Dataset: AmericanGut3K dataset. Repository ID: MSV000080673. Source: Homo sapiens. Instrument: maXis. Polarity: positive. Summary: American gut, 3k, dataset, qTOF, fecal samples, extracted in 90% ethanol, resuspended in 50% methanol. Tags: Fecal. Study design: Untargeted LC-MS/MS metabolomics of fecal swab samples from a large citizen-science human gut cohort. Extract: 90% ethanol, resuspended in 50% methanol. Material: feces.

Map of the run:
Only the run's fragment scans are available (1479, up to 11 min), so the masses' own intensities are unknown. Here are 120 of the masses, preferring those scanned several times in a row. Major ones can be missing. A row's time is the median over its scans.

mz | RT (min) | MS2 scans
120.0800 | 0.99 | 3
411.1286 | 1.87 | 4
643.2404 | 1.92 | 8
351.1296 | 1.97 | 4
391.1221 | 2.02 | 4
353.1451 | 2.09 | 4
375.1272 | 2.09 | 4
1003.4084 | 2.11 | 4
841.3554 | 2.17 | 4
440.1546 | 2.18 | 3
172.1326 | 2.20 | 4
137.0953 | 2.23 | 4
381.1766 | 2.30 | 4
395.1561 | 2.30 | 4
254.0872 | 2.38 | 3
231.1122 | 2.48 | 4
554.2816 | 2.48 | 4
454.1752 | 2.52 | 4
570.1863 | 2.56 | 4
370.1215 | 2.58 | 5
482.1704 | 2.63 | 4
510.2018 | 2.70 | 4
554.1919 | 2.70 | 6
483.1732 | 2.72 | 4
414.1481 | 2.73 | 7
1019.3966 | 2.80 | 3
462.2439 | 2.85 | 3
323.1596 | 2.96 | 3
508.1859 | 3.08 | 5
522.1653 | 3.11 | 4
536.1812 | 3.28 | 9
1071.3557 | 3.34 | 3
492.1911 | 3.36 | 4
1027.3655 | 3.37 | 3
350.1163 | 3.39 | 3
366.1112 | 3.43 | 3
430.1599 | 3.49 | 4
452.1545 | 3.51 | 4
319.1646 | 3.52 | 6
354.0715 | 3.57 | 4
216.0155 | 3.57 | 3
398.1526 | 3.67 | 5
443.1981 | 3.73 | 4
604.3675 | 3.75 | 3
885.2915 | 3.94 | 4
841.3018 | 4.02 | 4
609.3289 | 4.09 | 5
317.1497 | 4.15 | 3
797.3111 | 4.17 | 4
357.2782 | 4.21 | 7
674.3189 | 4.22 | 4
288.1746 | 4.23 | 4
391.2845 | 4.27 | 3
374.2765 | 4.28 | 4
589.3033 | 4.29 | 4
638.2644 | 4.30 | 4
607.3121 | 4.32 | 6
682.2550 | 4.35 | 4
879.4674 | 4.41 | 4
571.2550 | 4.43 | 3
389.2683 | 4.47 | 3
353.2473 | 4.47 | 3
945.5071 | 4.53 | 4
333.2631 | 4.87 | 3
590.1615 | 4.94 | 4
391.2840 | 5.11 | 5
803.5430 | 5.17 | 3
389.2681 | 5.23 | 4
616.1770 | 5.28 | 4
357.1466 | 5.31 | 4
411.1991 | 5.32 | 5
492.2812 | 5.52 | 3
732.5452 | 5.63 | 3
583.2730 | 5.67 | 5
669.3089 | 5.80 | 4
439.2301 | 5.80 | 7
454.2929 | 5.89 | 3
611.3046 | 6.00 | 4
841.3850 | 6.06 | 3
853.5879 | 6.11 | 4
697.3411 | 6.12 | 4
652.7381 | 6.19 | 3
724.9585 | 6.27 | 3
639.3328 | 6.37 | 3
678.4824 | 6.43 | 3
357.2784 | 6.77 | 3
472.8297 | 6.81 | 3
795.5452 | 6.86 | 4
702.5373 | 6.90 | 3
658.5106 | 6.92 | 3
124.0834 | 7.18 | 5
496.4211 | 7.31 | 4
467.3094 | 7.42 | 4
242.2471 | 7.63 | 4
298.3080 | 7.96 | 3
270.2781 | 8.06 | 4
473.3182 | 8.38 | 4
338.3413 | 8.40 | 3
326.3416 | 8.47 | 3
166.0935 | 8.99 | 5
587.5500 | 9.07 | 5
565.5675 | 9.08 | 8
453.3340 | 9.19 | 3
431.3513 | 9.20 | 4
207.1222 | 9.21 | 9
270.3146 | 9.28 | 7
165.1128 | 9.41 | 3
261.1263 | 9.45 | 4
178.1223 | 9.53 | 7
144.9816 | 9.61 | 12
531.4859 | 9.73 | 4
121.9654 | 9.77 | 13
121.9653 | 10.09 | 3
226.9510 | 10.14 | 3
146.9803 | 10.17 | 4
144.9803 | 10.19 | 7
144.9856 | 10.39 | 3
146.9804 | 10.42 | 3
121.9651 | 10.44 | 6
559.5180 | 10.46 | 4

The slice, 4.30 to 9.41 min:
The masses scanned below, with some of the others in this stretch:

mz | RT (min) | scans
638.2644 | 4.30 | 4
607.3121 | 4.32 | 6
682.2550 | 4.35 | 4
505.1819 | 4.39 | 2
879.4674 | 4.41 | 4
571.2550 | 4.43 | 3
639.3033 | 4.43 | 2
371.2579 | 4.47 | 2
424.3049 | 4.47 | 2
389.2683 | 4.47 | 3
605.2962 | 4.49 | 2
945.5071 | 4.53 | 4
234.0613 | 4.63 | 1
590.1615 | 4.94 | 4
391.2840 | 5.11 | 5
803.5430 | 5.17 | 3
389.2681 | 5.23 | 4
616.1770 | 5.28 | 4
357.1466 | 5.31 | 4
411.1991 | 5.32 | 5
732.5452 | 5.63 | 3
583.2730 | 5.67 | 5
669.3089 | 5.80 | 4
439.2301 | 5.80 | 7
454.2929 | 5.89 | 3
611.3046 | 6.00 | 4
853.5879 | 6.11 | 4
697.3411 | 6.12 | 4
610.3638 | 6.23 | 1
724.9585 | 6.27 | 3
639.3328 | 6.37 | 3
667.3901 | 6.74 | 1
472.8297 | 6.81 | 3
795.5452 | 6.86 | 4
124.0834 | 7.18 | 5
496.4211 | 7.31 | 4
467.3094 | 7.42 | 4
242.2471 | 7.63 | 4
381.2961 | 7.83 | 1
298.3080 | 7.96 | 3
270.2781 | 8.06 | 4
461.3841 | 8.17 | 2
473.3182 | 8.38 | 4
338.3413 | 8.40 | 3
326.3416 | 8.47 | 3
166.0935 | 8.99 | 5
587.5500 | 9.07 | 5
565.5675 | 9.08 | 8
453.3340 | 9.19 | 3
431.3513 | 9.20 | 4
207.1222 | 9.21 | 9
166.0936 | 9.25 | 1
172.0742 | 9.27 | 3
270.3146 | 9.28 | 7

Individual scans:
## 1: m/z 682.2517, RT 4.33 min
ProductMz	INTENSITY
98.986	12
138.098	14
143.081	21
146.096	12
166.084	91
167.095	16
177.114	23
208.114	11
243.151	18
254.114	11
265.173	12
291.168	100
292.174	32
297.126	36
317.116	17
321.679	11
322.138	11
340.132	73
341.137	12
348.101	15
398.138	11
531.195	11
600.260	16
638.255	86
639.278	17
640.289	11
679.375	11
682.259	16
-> By mass alone: 146.096 C10H12N+, 143.081 C6H11N2O2+.

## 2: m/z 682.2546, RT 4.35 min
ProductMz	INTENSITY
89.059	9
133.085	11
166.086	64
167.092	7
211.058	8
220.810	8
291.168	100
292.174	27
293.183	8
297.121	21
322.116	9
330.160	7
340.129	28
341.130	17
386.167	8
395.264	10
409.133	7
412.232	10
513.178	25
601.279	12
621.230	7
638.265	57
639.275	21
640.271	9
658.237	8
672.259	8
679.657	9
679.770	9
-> Precursor loses CO2 to 638.265. By mass alone: 89.059 C4H9O2+.

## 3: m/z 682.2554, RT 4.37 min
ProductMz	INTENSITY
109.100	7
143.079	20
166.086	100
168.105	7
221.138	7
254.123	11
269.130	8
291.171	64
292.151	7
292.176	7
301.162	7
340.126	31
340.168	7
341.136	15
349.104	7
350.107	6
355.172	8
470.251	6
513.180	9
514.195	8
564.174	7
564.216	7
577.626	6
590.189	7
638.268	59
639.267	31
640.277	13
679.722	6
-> Tentative composition C28H44NO18+.

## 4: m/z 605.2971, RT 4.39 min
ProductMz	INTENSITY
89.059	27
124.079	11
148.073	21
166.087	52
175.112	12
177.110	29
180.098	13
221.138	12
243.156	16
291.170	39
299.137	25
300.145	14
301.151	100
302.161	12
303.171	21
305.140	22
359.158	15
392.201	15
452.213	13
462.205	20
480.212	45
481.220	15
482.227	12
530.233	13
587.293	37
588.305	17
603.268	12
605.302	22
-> Tentative composition C33H41N4O7+. Class: Tetrapyrroles and derivatives.
Annotated peaks: 166.087 C9H12NO2+ | 175.112 C12H15O+ | 180.098 C5H14N3O4+ | 291.170 C16H23N2O3+ | 299.137 C17H19N2O3+ | 300.145 C14H22NO6+ | 303.171 C17H23N2O3+ | 359.158 C19H23N2O5+ | 392.201 C28H26NO+ | 462.205 C31H28NO3+ | 480.212 C26H30N3O6+ | 481.220 C28H33O7+ | 482.227 C26H32N3O6+ | 605.302 C33H41N4O7+ (precursor)

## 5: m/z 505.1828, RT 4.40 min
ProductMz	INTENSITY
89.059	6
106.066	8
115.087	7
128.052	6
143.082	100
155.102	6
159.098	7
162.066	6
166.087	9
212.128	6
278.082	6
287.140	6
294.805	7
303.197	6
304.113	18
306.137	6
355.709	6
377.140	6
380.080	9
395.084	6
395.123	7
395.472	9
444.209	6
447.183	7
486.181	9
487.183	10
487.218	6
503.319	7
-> By mass alone: 115.087 C5H11N2O+, 89.059 C4H9O2+.

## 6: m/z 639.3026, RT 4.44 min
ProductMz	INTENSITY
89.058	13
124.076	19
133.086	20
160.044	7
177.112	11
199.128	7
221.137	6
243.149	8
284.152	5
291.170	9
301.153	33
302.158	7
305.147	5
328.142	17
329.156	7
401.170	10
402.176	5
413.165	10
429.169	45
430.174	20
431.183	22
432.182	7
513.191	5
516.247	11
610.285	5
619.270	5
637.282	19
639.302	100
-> By mass alone: 133.086 C6H13O3+, 124.076 C7H10NO+.

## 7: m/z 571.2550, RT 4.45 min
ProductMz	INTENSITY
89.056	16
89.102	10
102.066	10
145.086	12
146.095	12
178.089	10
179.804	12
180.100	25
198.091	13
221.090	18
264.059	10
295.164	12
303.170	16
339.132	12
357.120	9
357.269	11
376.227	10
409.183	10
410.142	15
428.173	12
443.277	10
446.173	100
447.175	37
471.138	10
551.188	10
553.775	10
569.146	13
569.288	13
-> By mass alone: 146.095 C10H12N+, 145.086 C7H13O3+.

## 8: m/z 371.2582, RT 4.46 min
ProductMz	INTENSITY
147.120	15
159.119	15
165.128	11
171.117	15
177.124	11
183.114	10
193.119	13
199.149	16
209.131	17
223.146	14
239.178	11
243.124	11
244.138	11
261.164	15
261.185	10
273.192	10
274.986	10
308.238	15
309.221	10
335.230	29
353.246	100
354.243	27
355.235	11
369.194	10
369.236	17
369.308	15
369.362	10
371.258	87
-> Ion formula C24H35O3+; adduct and structure open.

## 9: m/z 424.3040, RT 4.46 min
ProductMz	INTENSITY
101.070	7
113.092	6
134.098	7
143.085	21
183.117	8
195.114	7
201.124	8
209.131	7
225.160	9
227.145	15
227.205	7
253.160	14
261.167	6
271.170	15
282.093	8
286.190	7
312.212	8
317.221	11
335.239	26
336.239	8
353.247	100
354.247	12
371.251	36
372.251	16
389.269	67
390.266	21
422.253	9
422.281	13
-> Tentatively 7-Ketodeoxycholic acid, CC(CCC(=O)O)C1CCC2C3C(=O)CC4CC(O)CCC4(C)C3CC(O)C12C or a related isomer (C24H38O5, [M+NH4]+). Class: Steroids and steroid derivatives.
Candidates for C24H38O5 [M+NH4]+, with the chance of each: 7-Ketodeoxycholic acid, CC(CCC(=O)O)C1CCC2C3C(=O)CC4CC(O)CCC4(C)C3CC(O)C12C (0.26) | 3beta,7alpha,12alpha-Trihydroxychol-5-en-24-oic Acid, CC(CCC(=O)O)C1CCC2C3C(O)C=C4CC(O)CCC4(C)C3CC(O)C12C (0.07) | not listed (0.67)
Annotated peaks: 143.085 C11H11+ | 183.117 C14H15+ | 209.131 C16H17+ | 353.247 C24H33O2+ | 372.251 C23H34NO3+ | 389.269 C24H37O4+

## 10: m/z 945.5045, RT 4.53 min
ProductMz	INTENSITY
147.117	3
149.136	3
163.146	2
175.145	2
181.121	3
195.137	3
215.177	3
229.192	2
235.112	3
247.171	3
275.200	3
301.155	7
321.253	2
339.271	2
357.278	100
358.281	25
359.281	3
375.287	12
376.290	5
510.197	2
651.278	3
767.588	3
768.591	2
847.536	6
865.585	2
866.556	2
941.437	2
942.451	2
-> Ion formula C48H81O14S2+; adduct and structure open. Class: Steroids and steroid derivatives.
Candidates for C24H40O7S [2M+H]+, with the chance of each: Ursodeoxycholic acid 3-sulfate, CC(CCC(=O)O)C1CCC2C3C(O)CC4CC(OS(=O)(=O)O)CCC4(C)C3CCC12C (0.13) | CC(CCC(=O)O)C1CCC2C3CCC4CC(OS(=O)(=O)O)CCC4(C)C3CC(O)C12C (0.12) | deoxycholic acid 12-sulfate, CC(CCC(=O)O)C1CCC2C3CCC4CC(O)CCC4(C)C3CC(OS(=O)(=O)O)C12C (0.06) | Chenodeoxycholic acid sulfate, CC(CCC(=O)O)C1CCC2C3C(OS(=O)(=O)O)CC4CC(O)CCC4(C)C3CCC12C (0.04) | not listed (0.65)
Annotated peaks: 357.278 C24H37O2+ | 375.287 C24H39O3+ | 847.536 C48H79O10S+

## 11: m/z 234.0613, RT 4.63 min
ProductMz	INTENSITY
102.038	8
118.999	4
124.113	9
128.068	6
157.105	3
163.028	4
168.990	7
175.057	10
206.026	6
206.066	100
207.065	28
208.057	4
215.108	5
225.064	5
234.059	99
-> Candidate ion formulas, none certain: C8H12NO7+, score 0.12; C9H16NO2S2+, score 0.11. Precursor loses CO to 206.066.

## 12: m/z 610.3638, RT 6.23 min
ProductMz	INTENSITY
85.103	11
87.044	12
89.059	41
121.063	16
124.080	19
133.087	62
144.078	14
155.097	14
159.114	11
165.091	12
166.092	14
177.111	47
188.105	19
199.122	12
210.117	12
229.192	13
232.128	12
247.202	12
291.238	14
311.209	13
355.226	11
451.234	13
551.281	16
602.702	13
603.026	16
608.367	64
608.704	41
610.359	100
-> By mass alone: 133.087 C6H13O3+, 89.059 C4H9O2+, 87.044 C4H7O2+.

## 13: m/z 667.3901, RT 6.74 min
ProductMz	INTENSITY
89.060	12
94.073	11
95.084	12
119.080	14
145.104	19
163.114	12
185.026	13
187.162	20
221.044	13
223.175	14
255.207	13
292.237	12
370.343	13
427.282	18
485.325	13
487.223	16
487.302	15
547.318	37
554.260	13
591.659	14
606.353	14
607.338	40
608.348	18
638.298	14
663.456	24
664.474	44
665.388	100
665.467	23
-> By mass alone: 89.060 C4H9O2+.

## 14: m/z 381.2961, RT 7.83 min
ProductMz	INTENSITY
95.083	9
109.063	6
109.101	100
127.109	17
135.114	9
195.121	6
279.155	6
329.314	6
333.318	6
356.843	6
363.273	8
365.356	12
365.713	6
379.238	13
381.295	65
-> Ion formula C21H42NaO4+; adduct and structure open. Another ion of the same compound would help confirm this.
Annotated peaks: 109.063 C5H10NaO+ | 109.101 C8H13+ | 381.295 C21H42NaO4+ (precursor)

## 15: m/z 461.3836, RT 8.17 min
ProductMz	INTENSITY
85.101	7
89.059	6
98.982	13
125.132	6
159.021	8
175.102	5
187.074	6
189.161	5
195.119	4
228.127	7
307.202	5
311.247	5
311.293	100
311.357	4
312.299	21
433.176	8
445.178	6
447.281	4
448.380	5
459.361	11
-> Ion C26H53O6+, likely [M+H]+ of C26H52O6; structure open. Class: Fatty Acyls.
Annotated peaks: 85.101 C6H13+ | 125.132 C9H17+ | 311.293 C20H39O2+

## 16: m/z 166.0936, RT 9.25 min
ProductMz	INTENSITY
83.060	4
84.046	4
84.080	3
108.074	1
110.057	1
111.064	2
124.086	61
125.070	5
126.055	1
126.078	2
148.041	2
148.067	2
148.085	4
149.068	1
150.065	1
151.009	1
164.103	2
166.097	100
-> By mass alone: 124.086 C6H10N3+, 83.060 C4H7N2+.

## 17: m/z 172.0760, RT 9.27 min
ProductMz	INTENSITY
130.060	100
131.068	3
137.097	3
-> Tentative composition C11H10NO+. This scan alone may not settle the call. Much of the strong signal is not assigned to this ion.

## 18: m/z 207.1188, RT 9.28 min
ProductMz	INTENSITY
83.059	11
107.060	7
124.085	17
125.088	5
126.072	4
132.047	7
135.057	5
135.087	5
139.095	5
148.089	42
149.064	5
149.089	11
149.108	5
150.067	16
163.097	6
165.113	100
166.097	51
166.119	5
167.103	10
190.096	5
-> Unassigned.

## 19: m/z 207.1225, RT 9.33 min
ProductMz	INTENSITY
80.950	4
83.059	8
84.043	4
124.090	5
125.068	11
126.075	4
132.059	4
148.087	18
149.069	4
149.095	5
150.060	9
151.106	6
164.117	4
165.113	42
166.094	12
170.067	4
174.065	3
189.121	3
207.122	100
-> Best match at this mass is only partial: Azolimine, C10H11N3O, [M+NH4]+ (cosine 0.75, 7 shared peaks).

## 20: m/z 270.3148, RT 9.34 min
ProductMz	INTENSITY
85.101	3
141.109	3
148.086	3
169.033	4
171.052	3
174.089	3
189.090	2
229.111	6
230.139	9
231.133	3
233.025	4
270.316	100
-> Tentative composition C18H40N+.

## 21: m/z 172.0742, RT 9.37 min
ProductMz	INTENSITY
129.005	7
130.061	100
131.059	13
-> Tentative composition C9H11NNaO+. This scan alone may not settle the call. Much of the strong signal is not assigned to this ion.

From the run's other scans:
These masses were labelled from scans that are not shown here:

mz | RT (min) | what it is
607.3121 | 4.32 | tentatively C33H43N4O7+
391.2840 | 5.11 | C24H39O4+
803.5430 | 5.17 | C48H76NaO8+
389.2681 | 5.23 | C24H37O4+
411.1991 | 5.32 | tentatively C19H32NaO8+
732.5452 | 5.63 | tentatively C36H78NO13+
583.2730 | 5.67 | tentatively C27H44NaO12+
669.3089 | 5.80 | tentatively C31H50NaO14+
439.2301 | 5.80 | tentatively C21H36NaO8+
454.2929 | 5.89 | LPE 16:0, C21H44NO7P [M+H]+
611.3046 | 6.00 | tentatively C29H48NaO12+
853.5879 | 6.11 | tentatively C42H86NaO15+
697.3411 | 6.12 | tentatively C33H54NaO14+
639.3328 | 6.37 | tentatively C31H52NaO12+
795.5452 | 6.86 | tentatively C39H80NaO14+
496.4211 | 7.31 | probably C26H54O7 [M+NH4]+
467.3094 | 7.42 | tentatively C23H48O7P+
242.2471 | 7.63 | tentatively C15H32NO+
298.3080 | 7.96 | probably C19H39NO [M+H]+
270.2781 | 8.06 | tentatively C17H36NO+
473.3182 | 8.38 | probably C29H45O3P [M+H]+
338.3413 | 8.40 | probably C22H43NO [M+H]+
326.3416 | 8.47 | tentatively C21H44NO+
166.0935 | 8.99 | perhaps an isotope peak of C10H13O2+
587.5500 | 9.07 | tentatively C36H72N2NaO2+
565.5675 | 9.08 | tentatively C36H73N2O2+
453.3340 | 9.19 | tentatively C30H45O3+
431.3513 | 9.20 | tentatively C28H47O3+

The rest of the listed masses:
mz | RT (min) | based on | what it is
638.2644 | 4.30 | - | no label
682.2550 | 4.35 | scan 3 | tentatively C28H44NO18+
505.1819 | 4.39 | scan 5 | no label
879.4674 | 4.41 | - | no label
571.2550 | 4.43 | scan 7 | no label
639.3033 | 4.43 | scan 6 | no label
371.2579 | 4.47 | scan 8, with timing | probably [M+H-2H2O]+ of the molecule that gives 424.3049 (tentatively 7-Ketodeoxycholic acid or an isomer)
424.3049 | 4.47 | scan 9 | tentatively 7-Ketodeoxycholic acid or an isomer, C24H38O5 [M+NH4]+
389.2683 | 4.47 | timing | probably [M+H-H2O]+ of the molecule that gives 424.3049 (tentatively 7-Ketodeoxycholic acid or an isomer)
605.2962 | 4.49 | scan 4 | tentatively C33H41N4O7+
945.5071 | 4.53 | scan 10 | C48H81O14S2+
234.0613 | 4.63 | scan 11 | no label
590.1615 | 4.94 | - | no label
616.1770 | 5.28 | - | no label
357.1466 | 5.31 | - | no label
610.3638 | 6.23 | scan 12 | no label
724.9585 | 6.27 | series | probably an ethoxylated polymer, in a series with steps of C2H4O
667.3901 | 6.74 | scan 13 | no label
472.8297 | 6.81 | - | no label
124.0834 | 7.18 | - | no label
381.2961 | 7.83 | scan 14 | probably C21H42NaO4+
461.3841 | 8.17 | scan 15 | probably C26H52O6 [M+H]+
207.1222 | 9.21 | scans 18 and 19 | no label
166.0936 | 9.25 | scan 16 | no label
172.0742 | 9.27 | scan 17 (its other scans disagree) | tentatively C11H10NO+ (the spectrum may be mixed)
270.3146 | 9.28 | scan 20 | tentatively C18H40N+

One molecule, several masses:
- At 4.47 min, 3 masses probably come from one molecule, tentatively 7-Ketodeoxycholic acid or an isomer (C24H38O5): 424.3049 [M+NH4]+, 389.2683 [M+H-H2O]+ and 371.2579 [M+H-2H2O]+.